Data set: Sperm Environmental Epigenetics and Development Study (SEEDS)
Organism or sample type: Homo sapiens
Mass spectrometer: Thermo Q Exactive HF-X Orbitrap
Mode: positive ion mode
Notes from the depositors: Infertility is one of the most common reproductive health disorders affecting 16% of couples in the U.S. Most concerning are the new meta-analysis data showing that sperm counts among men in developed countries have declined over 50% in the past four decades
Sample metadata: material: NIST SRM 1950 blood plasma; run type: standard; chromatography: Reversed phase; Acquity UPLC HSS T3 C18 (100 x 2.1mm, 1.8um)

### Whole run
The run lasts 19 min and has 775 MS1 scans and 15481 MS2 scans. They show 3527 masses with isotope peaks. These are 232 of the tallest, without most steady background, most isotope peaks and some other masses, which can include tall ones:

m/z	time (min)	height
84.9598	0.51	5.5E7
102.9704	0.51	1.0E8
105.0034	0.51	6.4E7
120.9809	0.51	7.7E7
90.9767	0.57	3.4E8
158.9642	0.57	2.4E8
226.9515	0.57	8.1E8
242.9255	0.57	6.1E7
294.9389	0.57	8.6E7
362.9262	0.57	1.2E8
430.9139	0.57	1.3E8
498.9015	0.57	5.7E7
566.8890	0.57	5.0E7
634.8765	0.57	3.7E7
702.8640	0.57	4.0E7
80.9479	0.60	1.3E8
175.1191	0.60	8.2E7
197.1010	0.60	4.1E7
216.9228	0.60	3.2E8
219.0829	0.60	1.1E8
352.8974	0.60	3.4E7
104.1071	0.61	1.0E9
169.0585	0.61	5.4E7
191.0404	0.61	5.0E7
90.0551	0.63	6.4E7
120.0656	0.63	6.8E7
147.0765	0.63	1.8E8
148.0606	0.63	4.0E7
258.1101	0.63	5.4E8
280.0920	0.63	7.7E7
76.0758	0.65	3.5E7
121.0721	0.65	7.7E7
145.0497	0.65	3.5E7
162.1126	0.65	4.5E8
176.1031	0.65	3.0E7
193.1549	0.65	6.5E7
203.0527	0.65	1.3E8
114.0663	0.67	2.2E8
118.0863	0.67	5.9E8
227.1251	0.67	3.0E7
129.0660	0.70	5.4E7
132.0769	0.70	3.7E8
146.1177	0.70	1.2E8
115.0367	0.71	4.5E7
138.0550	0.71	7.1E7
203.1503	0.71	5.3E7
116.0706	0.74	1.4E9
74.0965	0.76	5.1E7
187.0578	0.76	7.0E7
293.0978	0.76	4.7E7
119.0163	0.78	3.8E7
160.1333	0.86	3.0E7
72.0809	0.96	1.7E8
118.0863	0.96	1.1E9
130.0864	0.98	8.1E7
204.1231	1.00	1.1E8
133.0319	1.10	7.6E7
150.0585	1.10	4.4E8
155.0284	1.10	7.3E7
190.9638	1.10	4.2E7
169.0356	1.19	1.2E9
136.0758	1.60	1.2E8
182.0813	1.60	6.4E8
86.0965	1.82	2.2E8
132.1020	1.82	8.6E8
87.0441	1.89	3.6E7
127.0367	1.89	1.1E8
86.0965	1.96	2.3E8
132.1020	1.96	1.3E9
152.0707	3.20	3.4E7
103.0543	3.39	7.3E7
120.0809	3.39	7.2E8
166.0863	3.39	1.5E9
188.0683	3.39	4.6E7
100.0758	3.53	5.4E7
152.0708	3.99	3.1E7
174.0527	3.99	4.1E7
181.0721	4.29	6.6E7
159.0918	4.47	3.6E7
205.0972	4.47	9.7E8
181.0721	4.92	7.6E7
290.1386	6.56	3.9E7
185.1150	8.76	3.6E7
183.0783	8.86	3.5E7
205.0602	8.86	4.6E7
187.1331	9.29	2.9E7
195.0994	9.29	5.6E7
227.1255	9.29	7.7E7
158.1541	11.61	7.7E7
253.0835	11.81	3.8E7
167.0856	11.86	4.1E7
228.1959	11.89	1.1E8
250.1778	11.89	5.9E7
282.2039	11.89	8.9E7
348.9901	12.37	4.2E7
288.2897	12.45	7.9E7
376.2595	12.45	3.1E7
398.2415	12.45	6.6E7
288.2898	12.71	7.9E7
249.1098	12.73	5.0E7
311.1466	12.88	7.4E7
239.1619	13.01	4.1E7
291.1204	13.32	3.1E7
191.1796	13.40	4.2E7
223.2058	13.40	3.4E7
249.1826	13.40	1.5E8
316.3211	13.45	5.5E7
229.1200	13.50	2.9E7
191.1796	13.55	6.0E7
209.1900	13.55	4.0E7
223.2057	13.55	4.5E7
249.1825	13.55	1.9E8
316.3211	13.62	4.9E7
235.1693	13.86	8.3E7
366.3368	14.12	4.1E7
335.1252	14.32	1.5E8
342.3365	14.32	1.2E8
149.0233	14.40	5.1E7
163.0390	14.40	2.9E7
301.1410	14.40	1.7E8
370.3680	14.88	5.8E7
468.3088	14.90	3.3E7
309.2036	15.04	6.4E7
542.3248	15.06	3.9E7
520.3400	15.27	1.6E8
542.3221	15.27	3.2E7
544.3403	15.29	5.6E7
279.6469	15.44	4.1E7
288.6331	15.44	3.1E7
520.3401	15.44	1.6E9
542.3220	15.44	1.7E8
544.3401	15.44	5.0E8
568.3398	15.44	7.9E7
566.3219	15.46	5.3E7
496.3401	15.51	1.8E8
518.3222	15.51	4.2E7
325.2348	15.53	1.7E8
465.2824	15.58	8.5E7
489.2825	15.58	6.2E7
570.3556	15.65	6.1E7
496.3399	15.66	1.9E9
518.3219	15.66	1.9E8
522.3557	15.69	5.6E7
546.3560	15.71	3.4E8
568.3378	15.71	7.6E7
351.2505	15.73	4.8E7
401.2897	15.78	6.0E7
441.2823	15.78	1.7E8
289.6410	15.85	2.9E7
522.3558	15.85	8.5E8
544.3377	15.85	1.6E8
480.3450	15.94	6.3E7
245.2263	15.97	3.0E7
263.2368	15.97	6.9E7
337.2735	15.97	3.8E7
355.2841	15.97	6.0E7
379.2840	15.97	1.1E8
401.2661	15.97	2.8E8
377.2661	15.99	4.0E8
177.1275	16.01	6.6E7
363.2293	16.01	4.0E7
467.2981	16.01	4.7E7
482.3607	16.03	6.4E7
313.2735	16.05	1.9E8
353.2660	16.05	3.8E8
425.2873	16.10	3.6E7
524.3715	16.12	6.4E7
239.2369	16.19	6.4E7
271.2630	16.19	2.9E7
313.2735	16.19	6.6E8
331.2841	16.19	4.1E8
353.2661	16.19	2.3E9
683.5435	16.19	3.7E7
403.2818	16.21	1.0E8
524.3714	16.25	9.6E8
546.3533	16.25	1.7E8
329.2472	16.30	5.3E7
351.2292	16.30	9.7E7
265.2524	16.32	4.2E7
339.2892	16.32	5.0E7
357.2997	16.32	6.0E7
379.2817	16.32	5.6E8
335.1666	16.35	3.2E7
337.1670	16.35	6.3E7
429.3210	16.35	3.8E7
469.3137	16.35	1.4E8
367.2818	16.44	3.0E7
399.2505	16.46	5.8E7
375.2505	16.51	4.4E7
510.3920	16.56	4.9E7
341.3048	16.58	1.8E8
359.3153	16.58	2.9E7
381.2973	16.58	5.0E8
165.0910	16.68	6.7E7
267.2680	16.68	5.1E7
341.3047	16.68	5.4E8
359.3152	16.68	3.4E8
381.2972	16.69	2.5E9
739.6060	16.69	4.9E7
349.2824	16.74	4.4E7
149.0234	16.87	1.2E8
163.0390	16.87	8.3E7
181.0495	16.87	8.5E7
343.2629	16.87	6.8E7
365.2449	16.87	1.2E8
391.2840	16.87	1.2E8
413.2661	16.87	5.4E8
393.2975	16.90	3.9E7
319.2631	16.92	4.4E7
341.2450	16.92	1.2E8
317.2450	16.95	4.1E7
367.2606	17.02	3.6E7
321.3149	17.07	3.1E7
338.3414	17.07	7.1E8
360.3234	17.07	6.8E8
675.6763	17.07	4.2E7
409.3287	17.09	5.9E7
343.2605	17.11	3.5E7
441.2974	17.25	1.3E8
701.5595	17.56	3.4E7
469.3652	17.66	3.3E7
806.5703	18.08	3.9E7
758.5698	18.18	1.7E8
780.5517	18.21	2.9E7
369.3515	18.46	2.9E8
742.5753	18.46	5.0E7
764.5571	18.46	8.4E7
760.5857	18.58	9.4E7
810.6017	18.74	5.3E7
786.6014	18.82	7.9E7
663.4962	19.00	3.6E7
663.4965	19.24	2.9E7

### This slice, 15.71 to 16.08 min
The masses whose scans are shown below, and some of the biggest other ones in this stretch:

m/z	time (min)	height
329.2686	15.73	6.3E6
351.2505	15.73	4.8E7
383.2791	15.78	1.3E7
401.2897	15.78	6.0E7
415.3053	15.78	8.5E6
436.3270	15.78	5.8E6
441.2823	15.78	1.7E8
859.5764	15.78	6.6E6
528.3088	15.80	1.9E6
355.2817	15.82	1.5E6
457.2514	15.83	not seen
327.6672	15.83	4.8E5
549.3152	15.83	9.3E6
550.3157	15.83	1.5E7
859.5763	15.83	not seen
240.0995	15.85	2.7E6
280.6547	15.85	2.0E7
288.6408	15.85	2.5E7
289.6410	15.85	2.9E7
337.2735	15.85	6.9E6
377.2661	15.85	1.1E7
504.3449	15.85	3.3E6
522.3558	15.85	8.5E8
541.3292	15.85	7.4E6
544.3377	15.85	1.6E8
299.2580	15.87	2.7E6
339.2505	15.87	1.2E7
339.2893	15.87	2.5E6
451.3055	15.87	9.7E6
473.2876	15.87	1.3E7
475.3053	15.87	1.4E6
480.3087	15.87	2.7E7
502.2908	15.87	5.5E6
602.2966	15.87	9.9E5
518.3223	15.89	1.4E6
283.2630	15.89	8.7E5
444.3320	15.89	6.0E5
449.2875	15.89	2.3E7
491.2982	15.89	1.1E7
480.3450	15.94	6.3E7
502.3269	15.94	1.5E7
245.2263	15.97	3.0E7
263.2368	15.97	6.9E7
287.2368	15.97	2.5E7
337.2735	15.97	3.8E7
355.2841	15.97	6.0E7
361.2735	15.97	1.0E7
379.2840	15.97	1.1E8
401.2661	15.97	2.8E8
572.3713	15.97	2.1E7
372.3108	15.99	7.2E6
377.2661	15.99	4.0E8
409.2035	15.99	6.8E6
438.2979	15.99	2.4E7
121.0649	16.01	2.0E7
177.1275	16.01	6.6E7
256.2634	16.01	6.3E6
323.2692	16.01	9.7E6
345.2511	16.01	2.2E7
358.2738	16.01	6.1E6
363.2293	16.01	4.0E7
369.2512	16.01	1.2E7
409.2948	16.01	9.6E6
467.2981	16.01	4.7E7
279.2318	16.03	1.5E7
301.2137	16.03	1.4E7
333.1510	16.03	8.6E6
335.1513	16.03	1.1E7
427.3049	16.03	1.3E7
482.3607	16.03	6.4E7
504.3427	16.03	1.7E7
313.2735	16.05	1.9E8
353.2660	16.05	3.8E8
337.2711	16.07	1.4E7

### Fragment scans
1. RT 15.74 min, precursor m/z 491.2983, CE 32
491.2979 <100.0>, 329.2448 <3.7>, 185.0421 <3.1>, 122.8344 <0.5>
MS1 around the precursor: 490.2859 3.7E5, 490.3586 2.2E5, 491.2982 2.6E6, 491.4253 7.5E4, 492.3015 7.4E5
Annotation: Ion formula C26H44NaO7+; adduct and structure open.
Fragment ions: m/z 491.2979 precursor | m/z 329.2448 C20H34NaO2+ | m/z 185.0421 C6H10NaO5+

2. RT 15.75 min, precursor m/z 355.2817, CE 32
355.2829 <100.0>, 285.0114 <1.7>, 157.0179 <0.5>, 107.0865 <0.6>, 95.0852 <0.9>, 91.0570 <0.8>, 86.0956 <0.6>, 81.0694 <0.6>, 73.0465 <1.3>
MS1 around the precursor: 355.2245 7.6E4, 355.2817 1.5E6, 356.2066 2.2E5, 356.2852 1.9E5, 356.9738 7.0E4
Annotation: Likely siloxane background ion.

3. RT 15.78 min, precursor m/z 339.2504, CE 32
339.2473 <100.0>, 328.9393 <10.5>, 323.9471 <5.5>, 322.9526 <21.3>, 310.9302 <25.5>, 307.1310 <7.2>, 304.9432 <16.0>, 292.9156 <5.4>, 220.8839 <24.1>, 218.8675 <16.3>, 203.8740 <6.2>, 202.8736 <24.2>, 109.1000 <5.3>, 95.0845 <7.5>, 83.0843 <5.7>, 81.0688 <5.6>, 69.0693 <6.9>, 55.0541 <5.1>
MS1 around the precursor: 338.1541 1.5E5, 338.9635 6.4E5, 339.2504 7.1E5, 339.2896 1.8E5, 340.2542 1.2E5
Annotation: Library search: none. Formula: undetermined. Fragments with one fitting formula: 55.0541 C4H7+. The spectrum may be mixed.

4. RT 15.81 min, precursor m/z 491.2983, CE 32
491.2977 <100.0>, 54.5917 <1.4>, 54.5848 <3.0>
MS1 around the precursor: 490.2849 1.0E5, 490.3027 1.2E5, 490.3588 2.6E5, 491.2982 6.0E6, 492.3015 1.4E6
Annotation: Tentative composition C26H44NaO7+. A better scan would help confirm this.

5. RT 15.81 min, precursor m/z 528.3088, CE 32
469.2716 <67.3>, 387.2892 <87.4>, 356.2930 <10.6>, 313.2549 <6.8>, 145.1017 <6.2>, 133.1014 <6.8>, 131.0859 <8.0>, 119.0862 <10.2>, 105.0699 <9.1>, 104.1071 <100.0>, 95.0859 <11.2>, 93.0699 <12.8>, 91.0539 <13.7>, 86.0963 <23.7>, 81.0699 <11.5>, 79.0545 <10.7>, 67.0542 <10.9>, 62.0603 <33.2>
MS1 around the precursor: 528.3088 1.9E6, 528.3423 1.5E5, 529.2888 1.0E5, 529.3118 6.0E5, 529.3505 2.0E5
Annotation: Tentatively the lipid LPE 22:5 (C27H46NO7P, [M+H]+).
Fragment ions: m/z 469.2716 C25H42O6P+ (C2H5NO lost) | m/z 387.2892 C25H39O3+ | m/z 145.1017 C11H13+ | m/z 133.1014 C10H13+ | m/z 131.0859 C10H11+ | m/z 119.0862 C9H11+ | m/z 105.0699 C8H9+ | m/z 104.1071 C5H14NO+ | m/z 95.0859 C7H11+ | m/z 93.0699 C7H9+ | m/z 91.0539 C7H7+ | m/z 86.0963 C5H12N+ | m/z 81.0699 C6H9+ | m/z 79.0545 C6H7+ | m/z 67.0542 C5H7+ | m/z 62.0603 C2H8NO+

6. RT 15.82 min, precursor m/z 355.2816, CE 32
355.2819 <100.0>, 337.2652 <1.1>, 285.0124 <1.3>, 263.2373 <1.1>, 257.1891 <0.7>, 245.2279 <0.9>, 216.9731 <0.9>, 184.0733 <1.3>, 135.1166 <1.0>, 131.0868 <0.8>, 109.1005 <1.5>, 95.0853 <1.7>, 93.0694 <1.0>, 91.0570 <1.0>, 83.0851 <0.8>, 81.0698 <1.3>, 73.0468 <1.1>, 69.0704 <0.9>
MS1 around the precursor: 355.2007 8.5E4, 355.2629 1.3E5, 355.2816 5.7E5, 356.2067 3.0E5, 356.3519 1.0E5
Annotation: Likely siloxane background ion. A better scan would help confirm this.

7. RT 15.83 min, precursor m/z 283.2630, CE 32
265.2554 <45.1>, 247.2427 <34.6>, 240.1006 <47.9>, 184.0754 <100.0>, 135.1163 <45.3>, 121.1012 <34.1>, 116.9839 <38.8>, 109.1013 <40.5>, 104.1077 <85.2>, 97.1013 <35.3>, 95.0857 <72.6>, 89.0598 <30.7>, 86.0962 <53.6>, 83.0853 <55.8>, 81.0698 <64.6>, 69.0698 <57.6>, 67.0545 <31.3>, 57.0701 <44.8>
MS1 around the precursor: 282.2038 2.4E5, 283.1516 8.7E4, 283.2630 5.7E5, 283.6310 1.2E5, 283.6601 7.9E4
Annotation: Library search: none. Formula: undetermined. Precursor loses 2 H2O to 247.2427. Fragments with one fitting formula: 109.1013 C8H13+, 97.1013 C7H13+, 95.0857 C7H11+, 89.0598 C4H9O2+, 83.0853 C6H11+, 81.0698 C6H9+, 69.0698 C5H9+, 67.0545 C5H7+, 57.0701 C4H9+. Often a marker: 89.0598 (polyethylene glycol unit); isomers are possible.

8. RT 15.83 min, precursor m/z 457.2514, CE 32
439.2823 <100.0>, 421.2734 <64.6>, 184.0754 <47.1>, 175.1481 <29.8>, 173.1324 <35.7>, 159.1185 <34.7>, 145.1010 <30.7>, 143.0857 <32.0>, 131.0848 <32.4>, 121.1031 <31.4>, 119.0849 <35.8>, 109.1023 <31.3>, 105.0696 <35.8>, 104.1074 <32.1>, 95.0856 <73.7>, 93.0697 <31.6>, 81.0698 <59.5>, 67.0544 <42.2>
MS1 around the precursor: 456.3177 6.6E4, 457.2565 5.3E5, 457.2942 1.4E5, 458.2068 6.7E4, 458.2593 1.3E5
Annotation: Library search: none. Formula: undetermined. Fragments with one fitting formula: 173.1324 C13H17+, 145.1010 C11H13+, 143.0857 C11H11+, 105.0696 C8H9+, 104.1074 C5H14NO+, 95.0856 C7H11+, 93.0697 C7H9+, 81.0698 C6H9+, 67.0544 C5H7+. Often a marker: 104.1074 (choline); isomers are possible.

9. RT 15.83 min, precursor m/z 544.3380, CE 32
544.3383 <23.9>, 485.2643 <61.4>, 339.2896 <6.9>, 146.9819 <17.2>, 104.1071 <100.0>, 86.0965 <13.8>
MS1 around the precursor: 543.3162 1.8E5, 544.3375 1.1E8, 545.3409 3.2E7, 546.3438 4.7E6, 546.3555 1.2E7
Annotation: Lipid LPC 18:1 (C26H52NO7P, [M+Na]+), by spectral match. The chain is known only by its carbons and double bonds. (lysophosphatidylcholine).
Fragment ions: m/z 544.3383 precursor | m/z 485.2643 C23H43NaO7P+ (C3H9N lost) | m/z 339.2896 C21H39O3+ | m/z 146.9819 C2H5NaO4P+ | m/z 104.1071 C5H14NO+ | m/z 86.0965 C5H12N+

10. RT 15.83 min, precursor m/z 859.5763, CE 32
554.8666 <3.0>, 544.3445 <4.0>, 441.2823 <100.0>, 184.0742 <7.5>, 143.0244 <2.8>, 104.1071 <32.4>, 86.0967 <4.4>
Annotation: Ion C44H84NaO14+, likely [2M+Na]+ of C22H42O7; structure open. Another ion of the same compound would help confirm this.
Fragment ions: m/z 441.2823 C22H42NaO7+

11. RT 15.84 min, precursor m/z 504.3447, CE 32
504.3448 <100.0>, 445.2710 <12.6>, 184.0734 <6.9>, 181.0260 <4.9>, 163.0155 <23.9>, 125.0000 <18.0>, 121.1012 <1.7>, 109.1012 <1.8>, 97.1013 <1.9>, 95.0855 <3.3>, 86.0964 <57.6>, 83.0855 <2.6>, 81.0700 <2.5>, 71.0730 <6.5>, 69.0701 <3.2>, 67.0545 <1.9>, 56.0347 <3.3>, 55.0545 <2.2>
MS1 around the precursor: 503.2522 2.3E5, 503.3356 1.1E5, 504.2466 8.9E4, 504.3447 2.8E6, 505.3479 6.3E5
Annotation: Tentative composition C26H51NO6P+. Likely class: Glycerophospholipids.
Fragment ions: m/z 504.3448 precursor | m/z 445.2710 C23H42O6P+ (C3H9N lost) | m/z 184.0734 C5H15NO4P+ | m/z 181.0260 C5H10O5P+ | m/z 163.0155 C5H8O4P+ | m/z 125.0000 C2H6O4P+ | m/z 95.0855 C7H11+ | m/z 86.0964 C5H12N+ | m/z 83.0855 C6H11+ | m/z 81.0700 C6H9+ | m/z 69.0701 C5H9+

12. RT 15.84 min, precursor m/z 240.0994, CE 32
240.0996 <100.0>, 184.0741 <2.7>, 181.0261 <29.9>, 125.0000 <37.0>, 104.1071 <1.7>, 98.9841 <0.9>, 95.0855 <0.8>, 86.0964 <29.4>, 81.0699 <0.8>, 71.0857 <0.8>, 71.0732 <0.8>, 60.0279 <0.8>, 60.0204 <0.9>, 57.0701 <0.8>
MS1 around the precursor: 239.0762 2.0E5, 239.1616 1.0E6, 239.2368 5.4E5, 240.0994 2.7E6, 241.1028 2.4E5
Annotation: Tentatively C[N+](C)(C)CCOP(=O)(O)OCCC=O or a related isomer (C8H19NO5P, [M]+). Likely class: Organic phosphoric acids and derivatives.
Fragment ions: m/z 240.0996 precursor | m/z 184.0741 C5H15NO4P+ (C3H4O lost) | m/z 181.0261 C5H10O5P+ (C3H9N lost) | m/z 125.0000 C2H6O4P+ | m/z 104.1071 C5H14NO+ | m/z 86.0964 C5H12N+

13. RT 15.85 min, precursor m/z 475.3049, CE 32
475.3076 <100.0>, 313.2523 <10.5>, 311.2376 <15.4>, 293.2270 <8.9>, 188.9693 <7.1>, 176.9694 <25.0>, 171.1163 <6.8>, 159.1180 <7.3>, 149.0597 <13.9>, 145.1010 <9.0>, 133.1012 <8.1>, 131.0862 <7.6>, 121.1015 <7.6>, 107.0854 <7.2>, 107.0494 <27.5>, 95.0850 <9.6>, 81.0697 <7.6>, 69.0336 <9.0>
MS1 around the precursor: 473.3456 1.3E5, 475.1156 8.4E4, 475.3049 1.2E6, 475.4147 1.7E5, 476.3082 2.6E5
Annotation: Tentative composition C28H43O6+. A better scan would help confirm this.
Fragment ions: m/z 475.3076 precursor | m/z 313.2523 C22H33O+ | m/z 311.2376 C22H31O+ | m/z 293.2270 C22H29+ | m/z 171.1163 C13H15+ | m/z 149.0597 C9H9O2+ | m/z 145.1010 C11H13+ | m/z 133.1012 C10H13+ | m/z 131.0862 C10H11+ | m/z 121.1015 C9H13+ | m/z 107.0854 C8H11+ | m/z 107.0494 C7H7O+ | m/z 95.0850 C7H11+ | m/z 81.0697 C6H9+ | m/z 69.0336 C4H5O+

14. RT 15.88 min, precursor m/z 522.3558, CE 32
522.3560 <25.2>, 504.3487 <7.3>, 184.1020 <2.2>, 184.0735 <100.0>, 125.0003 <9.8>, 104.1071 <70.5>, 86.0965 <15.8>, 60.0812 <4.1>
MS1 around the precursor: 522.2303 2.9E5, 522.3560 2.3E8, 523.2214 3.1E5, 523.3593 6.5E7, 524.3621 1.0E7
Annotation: Comes out with scan 9, and together they fit one molecule, C26H52NO7P, as [M+Na]+ there and [M+H]+ here. LPC 18:1, C26H52NO7P, [M+H]+; lysophosphatidylcholine by its class-specific fragments.
Fragment ions: m/z 522.3560 precursor | m/z 184.0735 C5H15NO4P+ | m/z 125.0003 C2H6O4P+ | m/z 104.1071 C5H14NO+ | m/z 86.0965 C5H12N+ | m/z 60.0812 C3H10N+

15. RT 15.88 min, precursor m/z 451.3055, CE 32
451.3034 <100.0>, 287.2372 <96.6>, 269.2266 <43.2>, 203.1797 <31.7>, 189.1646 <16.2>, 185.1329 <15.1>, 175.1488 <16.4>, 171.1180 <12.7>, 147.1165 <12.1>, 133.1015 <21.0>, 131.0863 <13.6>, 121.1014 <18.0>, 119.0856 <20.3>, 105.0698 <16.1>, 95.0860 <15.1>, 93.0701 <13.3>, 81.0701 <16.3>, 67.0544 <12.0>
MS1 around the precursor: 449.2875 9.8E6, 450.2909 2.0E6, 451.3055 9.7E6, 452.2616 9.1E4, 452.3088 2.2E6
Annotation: Tentative composition C26H43O6+. Likely class: Fatty Acyls.
Fragment ions: m/z 451.3034 precursor | m/z 287.2372 C20H31O+ | m/z 269.2266 C20H29+ | m/z 203.1797 C15H23+ | m/z 189.1646 C14H21+ | m/z 185.1329 C14H17+ | m/z 175.1488 C13H19+ | m/z 171.1180 C13H15+ | m/z 147.1165 C11H15+ | m/z 133.1015 C10H13+ | m/z 131.0863 C10H11+ | m/z 121.1014 C9H13+ | m/z 119.0856 C9H11+ | m/z 105.0698 C8H9+ | m/z 95.0860 C7H11+ | m/z 93.0701 C7H9+ | m/z 81.0701 C6H9+ | m/z 67.0544 C5H7+

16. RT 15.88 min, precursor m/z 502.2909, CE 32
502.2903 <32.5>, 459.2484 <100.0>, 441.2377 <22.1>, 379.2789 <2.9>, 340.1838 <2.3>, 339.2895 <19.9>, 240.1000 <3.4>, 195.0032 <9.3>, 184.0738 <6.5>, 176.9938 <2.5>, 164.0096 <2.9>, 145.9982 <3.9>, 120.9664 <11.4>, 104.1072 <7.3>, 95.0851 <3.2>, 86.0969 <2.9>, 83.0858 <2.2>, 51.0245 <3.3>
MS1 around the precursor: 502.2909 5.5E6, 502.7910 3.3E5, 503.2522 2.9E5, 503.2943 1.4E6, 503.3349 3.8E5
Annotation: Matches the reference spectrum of LPE 18:1: C23H46NO7P, ion [M+Na]+. Double-bond position and branching are not determined. Class: lysophosphatidylethanolamine.
Fragment ions: m/z 502.2903 precursor | m/z 459.2484 C21H41NaO7P+ (C2H5N lost) | m/z 441.2377 C21H39NaO6P+ (C2H7NO lost) | m/z 339.2895 C21H39O3+ | m/z 195.0032 C3H9NaO6P+ | m/z 145.9982 C2H6NNaO3P+

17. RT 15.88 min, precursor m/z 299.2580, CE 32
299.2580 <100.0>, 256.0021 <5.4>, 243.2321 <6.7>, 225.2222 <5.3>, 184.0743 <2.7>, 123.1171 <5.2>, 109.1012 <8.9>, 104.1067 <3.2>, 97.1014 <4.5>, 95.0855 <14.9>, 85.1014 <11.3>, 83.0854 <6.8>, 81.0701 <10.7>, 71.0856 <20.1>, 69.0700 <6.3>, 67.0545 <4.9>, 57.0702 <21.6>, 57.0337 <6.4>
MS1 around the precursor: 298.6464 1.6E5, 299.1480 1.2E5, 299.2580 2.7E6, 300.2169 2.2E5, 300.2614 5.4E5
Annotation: Tentatively the lipid MG 15:0 (C18H36O4, [M+H-H2O]+).
Fragment ions: m/z 299.2580 precursor | m/z 243.2321 C15H31O2+ (C3H4O lost) | m/z 225.2222 C15H29O+ (C3H6O2 lost) | m/z 123.1171 C9H15+ | m/z 109.1012 C8H13+ | m/z 97.1014 C7H13+ | m/z 95.0855 C7H11+ | m/z 85.1014 C6H13+ | m/z 83.0854 C6H11+ | m/z 81.0701 C6H9+ | m/z 71.0856 C5H11+ | m/z 69.0700 C5H9+ | m/z 67.0545 C5H7+ | m/z 57.0702 C4H9+ | m/z 57.0337 C3H5O+

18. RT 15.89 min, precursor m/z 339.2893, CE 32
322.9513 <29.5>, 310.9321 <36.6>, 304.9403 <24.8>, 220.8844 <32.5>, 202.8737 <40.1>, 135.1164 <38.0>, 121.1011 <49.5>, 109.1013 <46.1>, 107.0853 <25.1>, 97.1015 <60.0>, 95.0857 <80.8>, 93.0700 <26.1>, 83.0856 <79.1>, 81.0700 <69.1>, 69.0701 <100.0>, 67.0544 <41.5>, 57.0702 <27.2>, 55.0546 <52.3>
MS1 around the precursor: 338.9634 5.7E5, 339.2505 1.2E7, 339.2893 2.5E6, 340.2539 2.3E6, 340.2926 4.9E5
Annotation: Comes out with scan 16, which has this ion among its fragments, so it may be a piece formed before the scan. Going by this scan only: Ion formula C21H39O3+; adduct and structure open. Likely class: Glycerolipids. Possibly formed in the source.
Fragment ions: m/z 135.1164 C10H15+ | m/z 121.1011 C9H13+ | m/z 109.1013 C8H13+ | m/z 107.0853 C8H11+ | m/z 97.1015 C7H13+ | m/z 95.0857 C7H11+ | m/z 93.0700 C7H9+ | m/z 83.0856 C6H11+ | m/z 81.0700 C6H9+ | m/z 69.0701 C5H9+ | m/z 67.0544 C5H7+ | m/z 57.0702 C4H9+ | m/z 55.0546 C4H7+

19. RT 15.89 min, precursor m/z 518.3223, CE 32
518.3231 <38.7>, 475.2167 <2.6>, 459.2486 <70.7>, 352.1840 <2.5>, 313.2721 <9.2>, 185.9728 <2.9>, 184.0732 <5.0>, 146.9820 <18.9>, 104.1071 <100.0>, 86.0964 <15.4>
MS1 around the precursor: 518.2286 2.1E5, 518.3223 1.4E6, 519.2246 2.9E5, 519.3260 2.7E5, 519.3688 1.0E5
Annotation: LPC 16:0, C24H50NO7P, [M+Na]+ (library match). Belongs to lysophosphatidylcholine.
Fragment ions: m/z 518.3231 precursor | m/z 459.2486 C21H41NaO7P+ (C3H9N lost) | m/z 146.9820 C2H5NaO4P+ | m/z 104.1071 C5H14NO+ | m/z 86.0964 C5H12N+

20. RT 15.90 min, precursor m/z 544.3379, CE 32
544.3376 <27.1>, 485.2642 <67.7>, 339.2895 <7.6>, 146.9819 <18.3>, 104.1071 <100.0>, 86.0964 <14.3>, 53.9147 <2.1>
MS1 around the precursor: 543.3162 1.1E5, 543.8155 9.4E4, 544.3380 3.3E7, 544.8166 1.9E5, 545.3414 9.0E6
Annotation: C26H52NO7P, seen as [M+Na]+: LPC 18:1. Belongs to lysophosphatidylcholine.
Fragment ions: m/z 544.3376 precursor | m/z 485.2642 C23H43NaO7P+ (C3H9N lost) | m/z 339.2895 C21H39O3+ | m/z 146.9819 C2H5NaO4P+ | m/z 104.1071 C5H14NO+ | m/z 86.0964 C5H12N+

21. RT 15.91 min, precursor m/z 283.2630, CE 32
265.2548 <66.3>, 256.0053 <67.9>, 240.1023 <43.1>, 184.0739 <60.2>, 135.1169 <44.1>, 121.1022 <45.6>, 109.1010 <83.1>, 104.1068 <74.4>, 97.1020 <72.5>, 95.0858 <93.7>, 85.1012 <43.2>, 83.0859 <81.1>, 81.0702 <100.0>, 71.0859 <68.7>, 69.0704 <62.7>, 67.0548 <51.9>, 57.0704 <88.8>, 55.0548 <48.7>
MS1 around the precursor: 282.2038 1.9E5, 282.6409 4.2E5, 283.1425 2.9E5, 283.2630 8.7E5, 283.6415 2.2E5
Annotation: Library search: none. Formula: undetermined. Fragments with one fitting formula: 109.1010 C8H13+, 95.0858 C7H11+, 85.1012 C6H13+, 83.0859 C6H11+, 81.0702 C6H9+, 71.0859 C5H11+, 69.0704 C5H9+, 67.0548 C5H7+, 57.0704 C4H9+, 55.0548 C4H7+. The spectrum may be mixed.

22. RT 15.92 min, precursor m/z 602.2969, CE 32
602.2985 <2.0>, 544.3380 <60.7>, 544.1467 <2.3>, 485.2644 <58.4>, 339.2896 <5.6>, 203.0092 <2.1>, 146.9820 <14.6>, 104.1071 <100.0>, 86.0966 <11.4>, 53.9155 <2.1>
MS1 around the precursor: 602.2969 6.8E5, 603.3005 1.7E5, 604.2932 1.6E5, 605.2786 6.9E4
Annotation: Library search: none. Formula: undetermined. Fragments with one fitting formula: 104.1071 C5H14NO+, 86.0966 C5H12N+. Often a marker: 104.1071 (choline); isomers are possible.

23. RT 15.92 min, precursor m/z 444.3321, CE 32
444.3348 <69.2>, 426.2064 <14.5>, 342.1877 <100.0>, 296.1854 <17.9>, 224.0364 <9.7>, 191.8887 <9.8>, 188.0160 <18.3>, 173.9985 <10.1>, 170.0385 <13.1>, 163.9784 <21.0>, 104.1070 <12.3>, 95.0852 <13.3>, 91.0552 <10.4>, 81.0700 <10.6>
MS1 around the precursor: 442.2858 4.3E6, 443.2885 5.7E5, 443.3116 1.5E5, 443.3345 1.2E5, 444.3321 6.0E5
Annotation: Ion formula C24H46NO6+; adduct and structure open. Another ion of the same compound would help confirm this. Some main peaks are unassigned, so the spectrum may be mixed.

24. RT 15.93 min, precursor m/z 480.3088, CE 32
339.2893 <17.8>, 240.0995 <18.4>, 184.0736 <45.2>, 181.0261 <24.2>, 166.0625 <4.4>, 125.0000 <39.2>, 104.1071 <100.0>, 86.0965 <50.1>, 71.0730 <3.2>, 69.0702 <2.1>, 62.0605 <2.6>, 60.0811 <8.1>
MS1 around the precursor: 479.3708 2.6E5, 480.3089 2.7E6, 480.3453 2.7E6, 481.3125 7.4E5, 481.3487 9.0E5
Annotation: Appears at about the same time as scan 16, and together they fit one molecule, C23H46NO7P, as [M+Na]+ there and [M+H]+ here. That would make the ion C23H47NO7P+.
Fragment ions: m/z 339.2893 C21H39O3+ | m/z 240.0995 C8H19NO5P+ | m/z 184.0736 C5H15NO4P+ | m/z 181.0261 C5H10O5P+ | m/z 166.0625 C5H13NO3P+ | m/z 125.0000 C2H6O4P+ | m/z 104.1071 C5H14NO+ | m/z 86.0965 C5H12N+ | m/z 60.0811 C3H10N+

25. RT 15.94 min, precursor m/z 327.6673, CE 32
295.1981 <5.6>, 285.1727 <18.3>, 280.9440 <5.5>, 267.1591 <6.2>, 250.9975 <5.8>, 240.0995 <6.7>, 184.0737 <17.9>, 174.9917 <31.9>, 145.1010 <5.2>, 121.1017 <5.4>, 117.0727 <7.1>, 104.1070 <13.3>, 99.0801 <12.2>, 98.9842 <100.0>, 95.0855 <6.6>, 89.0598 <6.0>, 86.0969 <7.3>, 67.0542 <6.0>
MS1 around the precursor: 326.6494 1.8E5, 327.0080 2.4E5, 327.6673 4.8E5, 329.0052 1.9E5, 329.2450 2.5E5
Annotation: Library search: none. Formula: undetermined. Fragments with one fitting formula: 121.1017 C9H13+, 104.1070 C5H14NO+, 95.0855 C7H11+, 89.0598 C4H9O2+, 86.0969 C5H12N+, 67.0542 C5H7+. The spectrum may be mixed.

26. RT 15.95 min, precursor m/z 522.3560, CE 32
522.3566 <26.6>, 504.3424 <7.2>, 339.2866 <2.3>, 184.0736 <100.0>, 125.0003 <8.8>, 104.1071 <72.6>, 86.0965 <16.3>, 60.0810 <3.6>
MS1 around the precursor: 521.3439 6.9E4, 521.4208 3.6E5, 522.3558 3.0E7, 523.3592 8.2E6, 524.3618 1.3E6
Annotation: Comes out with scan 9, and the two masses fit one molecule, C26H52NO7P, as [M+Na]+ there and [M+H]+ here. Fragments are those of a lysophosphatidylcholine. Mass fits LPC 18:1, C26H52NO7P, as [M+H]+.
Fragment ions: m/z 522.3566 precursor | m/z 184.0736 C5H15NO4P+ | m/z 125.0003 C2H6O4P+ | m/z 104.1071 C5H14NO+ | m/z 86.0965 C5H12N+

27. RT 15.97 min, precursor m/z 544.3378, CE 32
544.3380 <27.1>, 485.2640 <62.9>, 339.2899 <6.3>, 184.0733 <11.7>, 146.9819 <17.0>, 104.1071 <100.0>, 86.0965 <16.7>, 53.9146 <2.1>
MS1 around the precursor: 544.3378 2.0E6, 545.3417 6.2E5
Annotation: Lipid LPC 18:1 (C26H52NO7P, [M+Na]+), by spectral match. The chain is known only by its carbons and double bonds. Compound class: lysophosphatidylcholine.
Fragment ions: m/z 544.3380 precursor | m/z 485.2640 C23H43NaO7P+ (C3H9N lost) | m/z 339.2899 C21H39O3+ | m/z 146.9819 C2H5NaO4P+ | m/z 104.1071 C5H14NO+ | m/z 86.0965 C5H12N+

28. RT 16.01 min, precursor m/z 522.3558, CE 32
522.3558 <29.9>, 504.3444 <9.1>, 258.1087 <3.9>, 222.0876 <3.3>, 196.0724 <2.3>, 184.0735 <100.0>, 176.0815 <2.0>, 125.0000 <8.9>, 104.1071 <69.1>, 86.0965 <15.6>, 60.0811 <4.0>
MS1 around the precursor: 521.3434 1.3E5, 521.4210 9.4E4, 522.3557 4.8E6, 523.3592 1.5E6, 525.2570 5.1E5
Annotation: Comes out with scan 9, and together they fit one molecule, C26H52NO7P, as [M+Na]+ there and [M+H]+ here. LPC 18:1, C26H52NO7P, [M+H]+; lysophosphatidylcholine by its class-specific fragments. Double-bond position and branching are not determined.
Fragment ions: m/z 522.3558 precursor | m/z 504.3444 C26H51NO6P+ (H2O lost) | m/z 184.0735 C5H15NO4P+ | m/z 125.0000 C2H6O4P+ | m/z 104.1071 C5H14NO+ | m/z 86.0965 C5H12N+ | m/z 60.0811 C3H10N+

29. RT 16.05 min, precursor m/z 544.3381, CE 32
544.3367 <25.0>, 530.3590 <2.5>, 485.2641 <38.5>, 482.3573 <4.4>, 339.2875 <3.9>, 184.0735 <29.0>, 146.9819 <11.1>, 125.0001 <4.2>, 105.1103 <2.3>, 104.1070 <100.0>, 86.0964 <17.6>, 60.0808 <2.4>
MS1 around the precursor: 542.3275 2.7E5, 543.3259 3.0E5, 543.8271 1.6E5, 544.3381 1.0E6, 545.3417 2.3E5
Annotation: [M+Na]+ of C26H52NO7P. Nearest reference: LPC 18:1; the fit is partial. Compound class: lysophosphatidylcholine.
Fragment ions: m/z 544.3367 precursor | m/z 485.2641 C23H43NaO7P+ (C3H9N lost) | m/z 339.2875 C19H40NaO3+ | m/z 146.9819 C2H5NaO4P+ | m/z 104.1070 C5H14NO+ | m/z 86.0964 C5H12N+

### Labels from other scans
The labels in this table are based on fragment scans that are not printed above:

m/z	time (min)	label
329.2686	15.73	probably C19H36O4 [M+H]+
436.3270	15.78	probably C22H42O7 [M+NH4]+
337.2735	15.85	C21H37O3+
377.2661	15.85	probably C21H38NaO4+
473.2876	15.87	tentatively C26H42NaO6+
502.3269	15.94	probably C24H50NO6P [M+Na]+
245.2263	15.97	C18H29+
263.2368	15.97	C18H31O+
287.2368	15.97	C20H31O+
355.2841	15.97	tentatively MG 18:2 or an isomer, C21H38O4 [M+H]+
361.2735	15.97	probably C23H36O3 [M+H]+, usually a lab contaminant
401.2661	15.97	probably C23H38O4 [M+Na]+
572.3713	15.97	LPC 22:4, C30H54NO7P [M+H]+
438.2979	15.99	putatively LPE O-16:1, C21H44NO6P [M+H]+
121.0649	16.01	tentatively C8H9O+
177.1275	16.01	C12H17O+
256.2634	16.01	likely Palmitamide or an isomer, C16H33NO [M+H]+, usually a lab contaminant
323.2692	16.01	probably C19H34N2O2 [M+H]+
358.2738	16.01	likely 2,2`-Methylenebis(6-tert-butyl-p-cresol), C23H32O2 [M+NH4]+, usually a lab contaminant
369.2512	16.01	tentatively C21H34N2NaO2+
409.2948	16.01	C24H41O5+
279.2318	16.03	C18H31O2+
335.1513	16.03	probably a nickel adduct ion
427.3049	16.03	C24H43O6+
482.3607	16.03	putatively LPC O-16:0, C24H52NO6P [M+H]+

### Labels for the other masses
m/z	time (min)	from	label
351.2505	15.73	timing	probably [M+Na]+ of the molecule that gives 329.2686 (C19H36O4)
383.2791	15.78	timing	probably [M+H-2H2O]+ of the molecule that gives 436.3270 (C22H42O7)
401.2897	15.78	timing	probably [M+H-H2O]+ of the molecule that gives 436.3270 (C22H42O7)
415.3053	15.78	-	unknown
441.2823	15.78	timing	probably [M+Na]+ of the molecule that gives 436.3270 (C22H42O7)
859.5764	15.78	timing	probably [2M+Na]+ of the molecule that gives 436.3270 (C22H42O7)
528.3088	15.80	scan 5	tentatively LPE 22:5, C27H46NO7P [M+H]+
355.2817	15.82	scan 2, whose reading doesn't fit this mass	unknown
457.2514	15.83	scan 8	unknown
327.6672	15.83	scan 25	unknown
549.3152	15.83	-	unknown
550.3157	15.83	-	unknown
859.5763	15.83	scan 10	probably C22H42O7 [2M+Na]+ (not in the survey scan, so doubtful)
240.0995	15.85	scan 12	tentatively C[N+](C)(C)CCOP(=O)(O)OCCC=O or an isomer, C8H19NO5P [M]+
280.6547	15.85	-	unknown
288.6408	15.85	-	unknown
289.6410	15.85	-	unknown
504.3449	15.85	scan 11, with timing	probably [M+H-H2O]+ of the molecule that gives 522.3558 (LPC 18:1)
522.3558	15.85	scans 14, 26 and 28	LPC 18:1, C26H52NO7P [M+H]+
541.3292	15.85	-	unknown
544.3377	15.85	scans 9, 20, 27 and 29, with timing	probably [M+Na]+ of the molecule that gives 522.3558 (LPC 18:1)
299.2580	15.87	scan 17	tentatively MG 15:0, C18H36O4 [M+H-H2O]+
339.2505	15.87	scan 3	unknown
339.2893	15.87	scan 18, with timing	C21H39O3+, probably an in-source fragment of the molecule that gives 502.2908 (putatively LPE 18:1)
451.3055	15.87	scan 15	tentatively C26H43O6+
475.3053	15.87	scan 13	tentatively C28H43O6+
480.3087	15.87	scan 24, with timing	probably [M+H]+ of the molecule that gives 502.2908 (putatively LPE 18:1)
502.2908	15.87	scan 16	putatively LPE 18:1, C23H46NO7P [M+Na]+
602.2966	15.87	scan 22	unknown
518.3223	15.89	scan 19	putatively LPC 16:0, C24H50NO7P [M+Na]+
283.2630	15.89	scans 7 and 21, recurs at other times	unknown (perhaps background, or a peak's tail)
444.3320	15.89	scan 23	probably C24H46NO6+ (the spectrum may be mixed)
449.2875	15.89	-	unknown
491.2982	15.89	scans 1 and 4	C26H44NaO7+
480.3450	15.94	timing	probably [M+H]+ of the molecule that gives 502.3269 (C24H50NO6P)
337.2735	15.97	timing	probably [M+H-H2O]+ of the molecule that gives 355.2841 (tentatively MG 18:2 or an isomer)
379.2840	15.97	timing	probably [M+H]+ of the molecule that gives 401.2661 (C23H38O4)
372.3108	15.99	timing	probably [M+NH4]+ of the molecule that gives 355.2841 (tentatively MG 18:2 or an isomer)
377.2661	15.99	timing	probably [M+Na]+ of the molecule that gives 355.2841 (tentatively MG 18:2 or an isomer)
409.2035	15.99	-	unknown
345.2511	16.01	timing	probably [M+Na]+ of the molecule that gives 323.2692 (C19H34N2O2)
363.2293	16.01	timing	probably [M+Na]+ of the molecule that gives 358.2738 (likely 2,2`-Methylenebis(6-tert-butyl-p-cresol)), usually a lab contaminant
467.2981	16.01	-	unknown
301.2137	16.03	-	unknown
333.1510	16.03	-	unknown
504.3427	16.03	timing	probably [M+Na]+ of the molecule that gives 482.3607 (putatively LPC O-16:0)
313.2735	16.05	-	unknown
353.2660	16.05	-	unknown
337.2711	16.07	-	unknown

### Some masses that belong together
- At 15.73 min, 2 masses probably come from one molecule, C19H36O4: 329.2686 [M+H]+ and 351.2505 [M+Na]+.
- At 15.78 min, 5 masses probably come from one molecule, C22H42O7: 436.3270 [M+NH4]+, 441.2823 [M+Na]+, 401.2897 [M+H-H2O]+, 383.2791 [M+H-2H2O]+ and 859.5764 [2M+Na]+.
- At 15.85 min, 3 masses probably come from one molecule, LPC 18:1 (C26H52NO7P): 522.3558 [M+H]+, 544.3377 [M+Na]+ and 504.3449 [M+H-H2O]+.
- At 15.87 min, 3 masses probably come from one molecule, putatively LPE 18:1 (C23H46NO7P): 502.2908 [M+Na]+, 480.3087 [M+H]+ and 339.2893 fragment.
- At 15.94 min, 2 masses probably come from one molecule, C24H50NO6P: 502.3269 [M+Na]+ and 480.3450 [M+H]+.
- At 15.97 min, 4 masses probably come from one molecule, tentatively MG 18:2 or an isomer (C21H38O4): 355.2841 [M+H]+, 377.2661 [M+Na]+, 372.3108 [M+NH4]+ and 337.2735 [M+H-H2O]+.
- At 15.97 min, 2 masses probably come from one molecule, C23H38O4: 401.2661 [M+Na]+ and 379.2840 [M+H]+.
- At 16.01 min, 2 masses probably come from one molecule, likely 2,2`-Methylenebis(6-tert-butyl-p-cresol) (C23H32O2), usually a lab contaminant: 358.2738 [M+NH4]+ and 363.2293 [M+Na]+.
- At 16.01 min, 2 masses probably come from one molecule, C19H34N2O2: 323.2692 [M+H]+ and 345.2511 [M+Na]+.
- At 16.03 min, 2 masses probably come from one molecule, putatively LPC O-16:0 (C24H52NO6P): 482.3607 [M+H]+ and 504.3427 [M+Na]+.